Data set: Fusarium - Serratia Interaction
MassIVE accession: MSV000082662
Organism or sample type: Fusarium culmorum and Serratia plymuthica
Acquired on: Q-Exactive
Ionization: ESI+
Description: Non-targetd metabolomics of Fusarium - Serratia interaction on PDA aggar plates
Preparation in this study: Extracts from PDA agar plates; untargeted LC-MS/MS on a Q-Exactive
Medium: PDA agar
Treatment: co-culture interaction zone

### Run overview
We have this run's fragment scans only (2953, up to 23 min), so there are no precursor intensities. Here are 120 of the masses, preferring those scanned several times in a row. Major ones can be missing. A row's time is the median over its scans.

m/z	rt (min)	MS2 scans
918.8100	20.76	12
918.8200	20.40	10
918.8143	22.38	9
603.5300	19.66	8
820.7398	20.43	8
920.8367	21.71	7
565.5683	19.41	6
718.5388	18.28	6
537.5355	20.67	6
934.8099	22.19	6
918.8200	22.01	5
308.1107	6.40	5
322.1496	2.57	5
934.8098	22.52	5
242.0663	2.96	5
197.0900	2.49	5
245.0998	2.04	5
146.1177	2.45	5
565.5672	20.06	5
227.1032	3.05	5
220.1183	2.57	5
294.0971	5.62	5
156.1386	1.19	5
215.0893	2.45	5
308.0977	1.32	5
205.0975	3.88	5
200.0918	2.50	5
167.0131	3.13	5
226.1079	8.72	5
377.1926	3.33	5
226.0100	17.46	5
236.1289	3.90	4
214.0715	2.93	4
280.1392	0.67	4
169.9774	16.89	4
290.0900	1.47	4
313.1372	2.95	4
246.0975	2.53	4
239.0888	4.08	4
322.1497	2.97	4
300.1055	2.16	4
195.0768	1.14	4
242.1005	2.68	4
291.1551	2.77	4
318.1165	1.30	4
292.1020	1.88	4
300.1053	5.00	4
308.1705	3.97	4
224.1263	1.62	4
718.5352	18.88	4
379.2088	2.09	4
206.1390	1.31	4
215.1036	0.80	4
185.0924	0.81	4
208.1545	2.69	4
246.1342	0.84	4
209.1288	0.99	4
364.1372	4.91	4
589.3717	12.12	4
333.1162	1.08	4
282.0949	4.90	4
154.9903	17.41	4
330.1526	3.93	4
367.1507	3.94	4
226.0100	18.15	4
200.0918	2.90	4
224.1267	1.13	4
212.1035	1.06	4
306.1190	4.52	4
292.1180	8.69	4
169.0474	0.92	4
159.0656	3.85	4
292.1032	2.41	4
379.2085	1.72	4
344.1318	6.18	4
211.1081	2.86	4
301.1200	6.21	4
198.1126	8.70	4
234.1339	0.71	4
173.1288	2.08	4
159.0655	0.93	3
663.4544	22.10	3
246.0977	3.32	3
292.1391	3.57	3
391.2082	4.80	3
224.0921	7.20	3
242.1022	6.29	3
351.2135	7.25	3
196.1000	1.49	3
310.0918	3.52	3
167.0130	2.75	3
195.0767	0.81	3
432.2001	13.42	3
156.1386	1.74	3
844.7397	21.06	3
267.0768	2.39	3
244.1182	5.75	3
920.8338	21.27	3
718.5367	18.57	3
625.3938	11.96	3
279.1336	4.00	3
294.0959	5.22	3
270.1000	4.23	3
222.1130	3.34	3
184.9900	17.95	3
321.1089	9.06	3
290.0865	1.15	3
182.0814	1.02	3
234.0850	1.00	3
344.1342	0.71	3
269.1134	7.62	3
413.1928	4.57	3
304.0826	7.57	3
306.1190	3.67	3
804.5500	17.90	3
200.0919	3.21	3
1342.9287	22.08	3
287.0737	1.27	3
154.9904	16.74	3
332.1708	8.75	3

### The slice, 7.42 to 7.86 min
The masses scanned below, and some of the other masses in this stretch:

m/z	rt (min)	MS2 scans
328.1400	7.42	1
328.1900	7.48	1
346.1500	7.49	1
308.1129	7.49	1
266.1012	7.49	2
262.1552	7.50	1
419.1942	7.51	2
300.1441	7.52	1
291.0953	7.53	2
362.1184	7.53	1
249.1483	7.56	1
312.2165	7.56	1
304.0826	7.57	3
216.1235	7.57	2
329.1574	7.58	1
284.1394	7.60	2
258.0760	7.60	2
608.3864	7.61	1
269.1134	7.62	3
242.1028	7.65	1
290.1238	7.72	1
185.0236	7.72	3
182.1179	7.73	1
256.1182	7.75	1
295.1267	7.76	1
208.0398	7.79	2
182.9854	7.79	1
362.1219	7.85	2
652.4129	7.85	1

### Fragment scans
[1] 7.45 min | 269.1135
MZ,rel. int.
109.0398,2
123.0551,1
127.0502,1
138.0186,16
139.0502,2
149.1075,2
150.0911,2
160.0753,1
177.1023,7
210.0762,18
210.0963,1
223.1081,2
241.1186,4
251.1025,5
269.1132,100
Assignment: Ion C12H17N2O5+, likely [M+H]+ of C12H16N2O5; structure open. Confidence 0.93. Class: Carboxylic acids and derivatives.
Peak formulas, by exact mass: 109.0398 C5H5N2O+; 138.0186 C6H4NO3+; 139.0502 C6H7N2O2+; 149.1075 C9H13N2+; 150.0911 C9H12NO+; 177.1023 C10H13N2O+; 210.0762 C10H12NO4+; 223.1081 C11H15N2O3+; 241.1186 C11H17N2O4+; 251.1025 C12H15N2O4+; 269.1132 precursor

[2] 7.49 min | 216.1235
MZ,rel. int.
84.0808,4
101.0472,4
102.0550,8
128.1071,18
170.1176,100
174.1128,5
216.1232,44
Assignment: Ion C10H18NO4+, likely [M+H]+ of C10H17NO4; structure open. Confidence 0.97. Class: Carboxylic acids and derivatives.
Peak formulas, by exact mass: 102.0550 C4H8NO2+; 128.1071 C7H14NO+; 170.1176 C9H16NO2+; 174.1128 C8H16NO3+; 216.1232 precursor

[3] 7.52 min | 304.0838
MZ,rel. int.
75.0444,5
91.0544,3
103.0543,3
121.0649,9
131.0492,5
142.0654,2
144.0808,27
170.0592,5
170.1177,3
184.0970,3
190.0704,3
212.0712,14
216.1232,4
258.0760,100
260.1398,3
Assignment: Ion C15H14NO6+, likely [M+H]+ of C15H13NO6; structure open. Confidence 0.96.
Peak formulas, by exact mass: 75.0444 C3H7O2+; 121.0649 C8H9O+; 131.0492 C9H7O+; 144.0808 C10H10N+; 170.0592 C11H8NO+; 212.0712 C13H10NO2+; 258.0760 C14H12NO4+

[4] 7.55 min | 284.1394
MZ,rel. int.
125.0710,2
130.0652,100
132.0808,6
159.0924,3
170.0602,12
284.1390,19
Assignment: Neutral formula C16H17N3O2 ([M+H]+); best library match cyclo(L-Trp-L-Pro), SMILES O=C1NC(Cc2c[nH]c3ccccc23)C(=O)N2CCCC12. (Carboxylic acids and derivatives).
Peak formulas, by exact mass: 125.0710 C6H9N2O+; 130.0652 C9H8N+ indolylmethyl (quinolinium); 132.0808 C9H10N+ from *Cc1c[nH]c2ccccc12; 159.0924 C10H11N2+ tryptophan immonium; 170.0602 C11H8NO+; 284.1390 precursor

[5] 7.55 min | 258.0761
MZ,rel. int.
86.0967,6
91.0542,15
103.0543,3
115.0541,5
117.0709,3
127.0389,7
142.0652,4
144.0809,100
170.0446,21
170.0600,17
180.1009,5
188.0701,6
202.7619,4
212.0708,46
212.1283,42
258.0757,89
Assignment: Ion C14H12NO4+, likely [M+H]+ of C14H11NO4; structure open. Confidence 0.86.
Peak formulas, by exact mass: 91.0542 C7H7+; 115.0541 C9H7+; 127.0389 C6H7O3+; 142.0652 C10H8N+; 144.0809 C10H10N+; 170.0446 C7H8NO4+; 170.0600 C11H8NO+; 188.0701 C11H10NO2+; 212.0708 C13H10NO2+; 258.0757 precursor

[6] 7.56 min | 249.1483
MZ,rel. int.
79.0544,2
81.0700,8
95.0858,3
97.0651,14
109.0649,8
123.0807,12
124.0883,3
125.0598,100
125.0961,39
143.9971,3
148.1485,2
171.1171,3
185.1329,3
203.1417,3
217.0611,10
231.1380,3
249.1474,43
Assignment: Composition C15H21O3+; not identified further. Confidence 1.00. Class: Organooxygen compounds.
Peak formulas, by exact mass: 81.0700 C6H9+; 97.0651 C6H9O+; 109.0649 C7H9O+; 123.0807 C8H11O+; 125.0598 C7H9O2+; 125.0961 C8H13O+; 249.1474 precursor

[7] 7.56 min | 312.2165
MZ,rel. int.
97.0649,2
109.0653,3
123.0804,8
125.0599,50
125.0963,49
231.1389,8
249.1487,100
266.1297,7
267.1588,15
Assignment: Ion C17H30NO4+, likely [M+NH4]+ of C17H26O4; structure open. Confidence 0.80.
Peak formulas, by exact mass: 123.0804 C8H11O+; 125.0599 C7H9O2+; 125.0963 C8H13O+; 231.1389 C15H19O2+; 249.1487 C15H21O3+; 267.1588 C15H23O4+

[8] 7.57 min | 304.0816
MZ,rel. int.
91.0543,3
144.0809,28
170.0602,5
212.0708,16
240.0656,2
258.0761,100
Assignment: Ion C15H14NO6+, likely [M+H]+ of C15H13NO6; structure open. Confidence 0.98.
Peak formulas, by exact mass: 144.0809 C10H10N+; 170.0602 C11H8NO+; 212.0708 C13H10NO2+; 258.0761 C14H12NO4+

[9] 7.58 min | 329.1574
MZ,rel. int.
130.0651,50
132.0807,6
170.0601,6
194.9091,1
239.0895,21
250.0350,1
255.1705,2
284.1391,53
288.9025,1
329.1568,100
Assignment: Best ion formula, uncertain: C14H26NaO7+. A better scan would help confirm this.

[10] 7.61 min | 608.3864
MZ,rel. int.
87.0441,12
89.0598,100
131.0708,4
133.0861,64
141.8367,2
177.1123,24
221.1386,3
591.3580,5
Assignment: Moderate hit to HO-PEG13-OH, OCCOCCOCCOCCOCCOCCOCCOCCOCCOCCOCCOCCOCCO; C26H54O14 as [M+NH4]+. The formula is firmer than the structure.
Peak formulas, by exact mass: 87.0441 C4H7O2+; 89.0598 C4H9O2+; 133.0861 C6H13O3+; 177.1123 C8H17O4+; 221.1386 C10H21O5+

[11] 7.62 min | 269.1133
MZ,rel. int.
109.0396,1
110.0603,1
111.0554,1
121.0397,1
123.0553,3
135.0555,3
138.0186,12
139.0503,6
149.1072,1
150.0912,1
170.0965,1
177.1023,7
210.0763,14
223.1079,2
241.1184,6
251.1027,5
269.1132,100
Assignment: Ion C12H17N2O5+, likely [M+H]+ of C12H16N2O5; structure open. Confidence 0.93. Class: Carboxylic acids and derivatives.
Peak formulas, by exact mass: 109.0396 C5H5N2O+; 110.0603 C6H8NO+; 111.0554 C5H7N2O+; 121.0397 C6H5N2O+; 123.0553 C6H7N2O+; 135.0555 C7H7N2O+; 138.0186 C6H4NO3+; 139.0503 C6H7N2O2+; 149.1072 C9H13N2+; 150.0912 C9H12NO+; 177.1023 C10H13N2O+; 210.0763 C10H12NO4+; 223.1079 C11H15N2O3+; 241.1184 C11H17N2O4+; 251.1027 C12H15N2O4+; 269.1132 precursor

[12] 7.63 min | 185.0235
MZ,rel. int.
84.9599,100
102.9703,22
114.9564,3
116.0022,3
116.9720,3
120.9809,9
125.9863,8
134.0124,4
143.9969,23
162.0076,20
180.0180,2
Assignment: Reads as calcium adduct ion (CaC5H9N2O3+). Confidence 0.93.

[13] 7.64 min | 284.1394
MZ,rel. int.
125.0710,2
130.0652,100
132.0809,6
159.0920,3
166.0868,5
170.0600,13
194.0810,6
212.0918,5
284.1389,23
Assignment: Putatively cyclo(L-Trp-L-Pro) (C16H17N3O2, [M+H]+): O=C1NC(Cc2c[nH]c3ccccc23)C(=O)N2CCCC12. Compound class: Organic acids and derivatives / Carboxylic acids and derivatives.
Peak formulas, by exact mass: 125.0710 C6H9N2O+; 130.0652 C9H8N+ indolylmethyl (quinolinium); 132.0809 C9H10N+ from *Cc1c[nH]c2ccccc12; 159.0920 C10H11N2+ tryptophan immonium; 170.0600 C11H8NO+; 284.1389 precursor

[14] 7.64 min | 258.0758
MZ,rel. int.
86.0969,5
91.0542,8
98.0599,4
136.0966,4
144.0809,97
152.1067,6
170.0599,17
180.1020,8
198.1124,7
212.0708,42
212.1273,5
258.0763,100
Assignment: Composition C14H12NO4+; not identified further. Confidence 1.00.
Peak formulas, by exact mass: 91.0542 C7H7+; 144.0809 C10H10N+; 170.0599 C11H8NO+; 212.0708 C13H10NO2+; 258.0763 precursor

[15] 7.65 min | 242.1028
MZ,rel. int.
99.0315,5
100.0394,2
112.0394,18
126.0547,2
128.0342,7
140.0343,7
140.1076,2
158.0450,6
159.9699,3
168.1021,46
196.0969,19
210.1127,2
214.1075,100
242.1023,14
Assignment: Ion C11H16NO5+, likely [M+H]+ of C11H15NO5; structure open. Confidence 0.74. Class: Carboxylic acids and derivatives.
Peak formulas, by exact mass: 112.0394 C5H6NO2+; 128.0342 C5H6NO3+; 140.0343 C6H6NO3+; 158.0450 C6H8NO4+; 168.1021 C9H14NO2+; 196.0969 C10H14NO3+; 214.1075 C10H16NO4+; 242.1023 precursor

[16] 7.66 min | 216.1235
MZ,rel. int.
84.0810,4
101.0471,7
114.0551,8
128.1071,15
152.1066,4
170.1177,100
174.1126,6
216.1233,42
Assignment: Ion C10H18NO4+, likely [M+H]+ of C10H17NO4; structure open. Confidence 0.97. Class: Carboxylic acids and derivatives.
Peak formulas, by exact mass: 114.0551 C5H8NO2+; 128.1071 C7H14NO+; 170.1177 C9H16NO2+; 174.1126 C8H16NO3+; 216.1233 precursor

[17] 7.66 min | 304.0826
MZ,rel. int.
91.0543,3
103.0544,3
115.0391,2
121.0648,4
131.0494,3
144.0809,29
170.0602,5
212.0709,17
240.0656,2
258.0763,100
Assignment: Ion C15H14NO6+, likely [M+H]+ of C15H13NO6; structure open. Confidence 0.98.
Peak formulas, by exact mass: 144.0809 C10H10N+; 170.0602 C11H8NO+; 212.0709 C13H10NO2+; 258.0763 C14H12NO4+

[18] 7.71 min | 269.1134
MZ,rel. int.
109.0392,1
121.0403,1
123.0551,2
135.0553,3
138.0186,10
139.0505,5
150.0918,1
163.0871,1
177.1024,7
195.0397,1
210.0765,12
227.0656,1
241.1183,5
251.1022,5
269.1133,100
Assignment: Ion C12H17N2O5+, likely [M+H]+ of C12H16N2O5; structure open. Confidence 0.93. Class: Carboxylic acids and derivatives.
Peak formulas, by exact mass: 109.0392 C5H5N2O+; 121.0403 C6H5N2O+; 123.0551 C6H7N2O+; 135.0553 C7H7N2O+; 138.0186 C6H4NO3+; 139.0505 C6H7N2O2+; 150.0918 C9H12NO+; 163.0871 C9H11N2O+; 177.1024 C10H13N2O+; 195.0397 C8H7N2O4+; 210.0765 C10H12NO4+; 227.0656 C9H11N2O5+; 241.1183 C11H17N2O4+; 251.1022 C12H15N2O4+; 269.1133 precursor

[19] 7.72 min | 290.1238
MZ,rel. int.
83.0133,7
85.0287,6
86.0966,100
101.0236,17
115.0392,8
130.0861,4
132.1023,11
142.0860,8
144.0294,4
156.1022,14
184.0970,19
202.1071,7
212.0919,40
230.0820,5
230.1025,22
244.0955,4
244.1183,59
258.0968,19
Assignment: Ion C12H20NO7+, likely [M+H]+ of C12H19NO7; structure open. Confidence 0.97. Class: Carboxylic acids and derivatives.
Peak formulas, by exact mass: 83.0133 C4H3O2+; 85.0287 C4H5O2+; 86.0966 C5H12N+; 101.0236 C4H5O3+; 115.0392 C5H7O3+; 130.0861 C6H12NO2+; 132.1023 C6H14NO2+; 142.0860 C7H12NO2+; 144.0294 C5H6NO4+; 156.1022 C8H14NO2+; 184.0970 C9H14NO3+; 202.1071 C9H16NO4+; 212.0919 C10H14NO4+; 230.1025 C10H16NO5+; 244.1183 C11H18NO5+; 258.0968 C11H16NO6+

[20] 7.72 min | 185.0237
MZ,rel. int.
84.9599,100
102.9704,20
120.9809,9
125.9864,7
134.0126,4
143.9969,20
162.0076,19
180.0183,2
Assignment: Reads as calcium adduct ion (CaC5H9N2O3+). Confidence 0.93.

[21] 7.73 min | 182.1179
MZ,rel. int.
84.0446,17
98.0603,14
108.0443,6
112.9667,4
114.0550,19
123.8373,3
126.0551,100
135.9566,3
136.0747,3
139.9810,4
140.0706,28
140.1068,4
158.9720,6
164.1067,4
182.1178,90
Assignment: Ion C10H16NO2+, likely [M+H]+ of C10H15NO2; structure open. Confidence 0.94.
Peak formulas, by exact mass: 84.0446 C4H6NO+; 98.0603 C5H8NO+; 108.0443 C6H6NO+; 114.0550 C5H8NO2+; 126.0551 C6H8NO2+; 140.0706 C7H10NO2+; 164.1067 C10H14NO+; 182.1178 precursor

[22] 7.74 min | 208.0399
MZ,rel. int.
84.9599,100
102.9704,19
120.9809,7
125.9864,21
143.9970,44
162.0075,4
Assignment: Reads as calcium adduct ion (CaC7H10N3O2+). Confidence 0.80.

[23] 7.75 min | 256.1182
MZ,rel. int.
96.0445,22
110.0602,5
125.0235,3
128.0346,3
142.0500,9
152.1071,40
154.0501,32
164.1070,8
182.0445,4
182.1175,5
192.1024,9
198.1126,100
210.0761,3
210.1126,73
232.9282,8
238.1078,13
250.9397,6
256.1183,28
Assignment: Best ion formula, uncertain: C12H18NO5+. The call may need more than this one scan. Confidence 0.57.
Peak formulas, by exact mass: 96.0445 C5H6NO+; 110.0602 C6H8NO+; 142.0500 C6H8NO3+; 152.1071 C9H14NO+; 154.0501 C7H8NO3+; 164.1070 C10H14NO+; 182.0445 C8H8NO4+; 182.1175 C10H16NO2+; 192.1024 C11H14NO2+; 198.1126 C10H16NO3+; 210.1126 C11H16NO3+; 238.1078 C12H16NO4+; 256.1183 precursor

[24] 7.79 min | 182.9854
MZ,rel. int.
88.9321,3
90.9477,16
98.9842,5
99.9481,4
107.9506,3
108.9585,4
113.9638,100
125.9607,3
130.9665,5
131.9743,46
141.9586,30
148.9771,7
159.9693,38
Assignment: Reads as inorganic or metal-containing ion. Confidence 0.80.

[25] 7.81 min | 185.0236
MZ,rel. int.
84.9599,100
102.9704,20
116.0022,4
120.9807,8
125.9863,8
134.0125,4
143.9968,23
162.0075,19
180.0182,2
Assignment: Reads as calcium adduct ion (CaC5H9N2O3+). Confidence 0.93.

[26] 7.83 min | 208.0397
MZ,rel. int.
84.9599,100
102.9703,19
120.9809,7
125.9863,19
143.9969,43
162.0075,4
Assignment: Reads as calcium adduct ion (CaC7H10N3O2+). Confidence 0.80.

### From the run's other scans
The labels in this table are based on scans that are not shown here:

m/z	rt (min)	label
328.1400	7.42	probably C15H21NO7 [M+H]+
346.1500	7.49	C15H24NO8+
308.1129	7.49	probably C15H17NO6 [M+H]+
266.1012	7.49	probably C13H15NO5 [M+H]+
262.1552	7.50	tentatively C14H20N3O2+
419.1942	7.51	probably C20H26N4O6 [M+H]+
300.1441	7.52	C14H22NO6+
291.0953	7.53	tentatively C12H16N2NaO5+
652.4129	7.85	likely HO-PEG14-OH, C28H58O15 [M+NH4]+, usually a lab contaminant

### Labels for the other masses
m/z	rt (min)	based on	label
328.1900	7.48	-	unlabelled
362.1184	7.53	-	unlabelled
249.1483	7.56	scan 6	C15H21O3+
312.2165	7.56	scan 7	probably C17H26O4 [M+NH4]+
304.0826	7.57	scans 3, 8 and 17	probably C15H13NO6 [M+H]+
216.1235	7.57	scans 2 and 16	probably C10H17NO4 [M+H]+
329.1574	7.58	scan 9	tentatively C14H26NaO7+
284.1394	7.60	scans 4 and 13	putatively cyclo(L-Trp-L-Pro), C16H17N3O2 [M+H]+
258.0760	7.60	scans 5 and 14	probably C14H11NO4 [M+H]+
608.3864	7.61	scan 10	tentatively HO-PEG13-OH or an isomer, C26H54O14 [M+NH4]+, usually a lab contaminant
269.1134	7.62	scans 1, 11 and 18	probably C12H16N2O5 [M+H]+
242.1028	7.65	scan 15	probably C11H15NO5 [M+H]+
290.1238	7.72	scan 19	probably C12H19NO7 [M+H]+
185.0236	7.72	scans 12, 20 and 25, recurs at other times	probably a calcium adduct ion (perhaps background, or a peak's tail)
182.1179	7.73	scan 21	probably C10H15NO2 [M+H]+
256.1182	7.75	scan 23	tentatively C12H18NO5+
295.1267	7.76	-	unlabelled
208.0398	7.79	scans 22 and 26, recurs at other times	probably a calcium adduct ion (perhaps background, or a peak's tail)
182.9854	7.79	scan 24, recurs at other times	probably an inorganic or metal-containing ion (perhaps background, or a peak's tail)
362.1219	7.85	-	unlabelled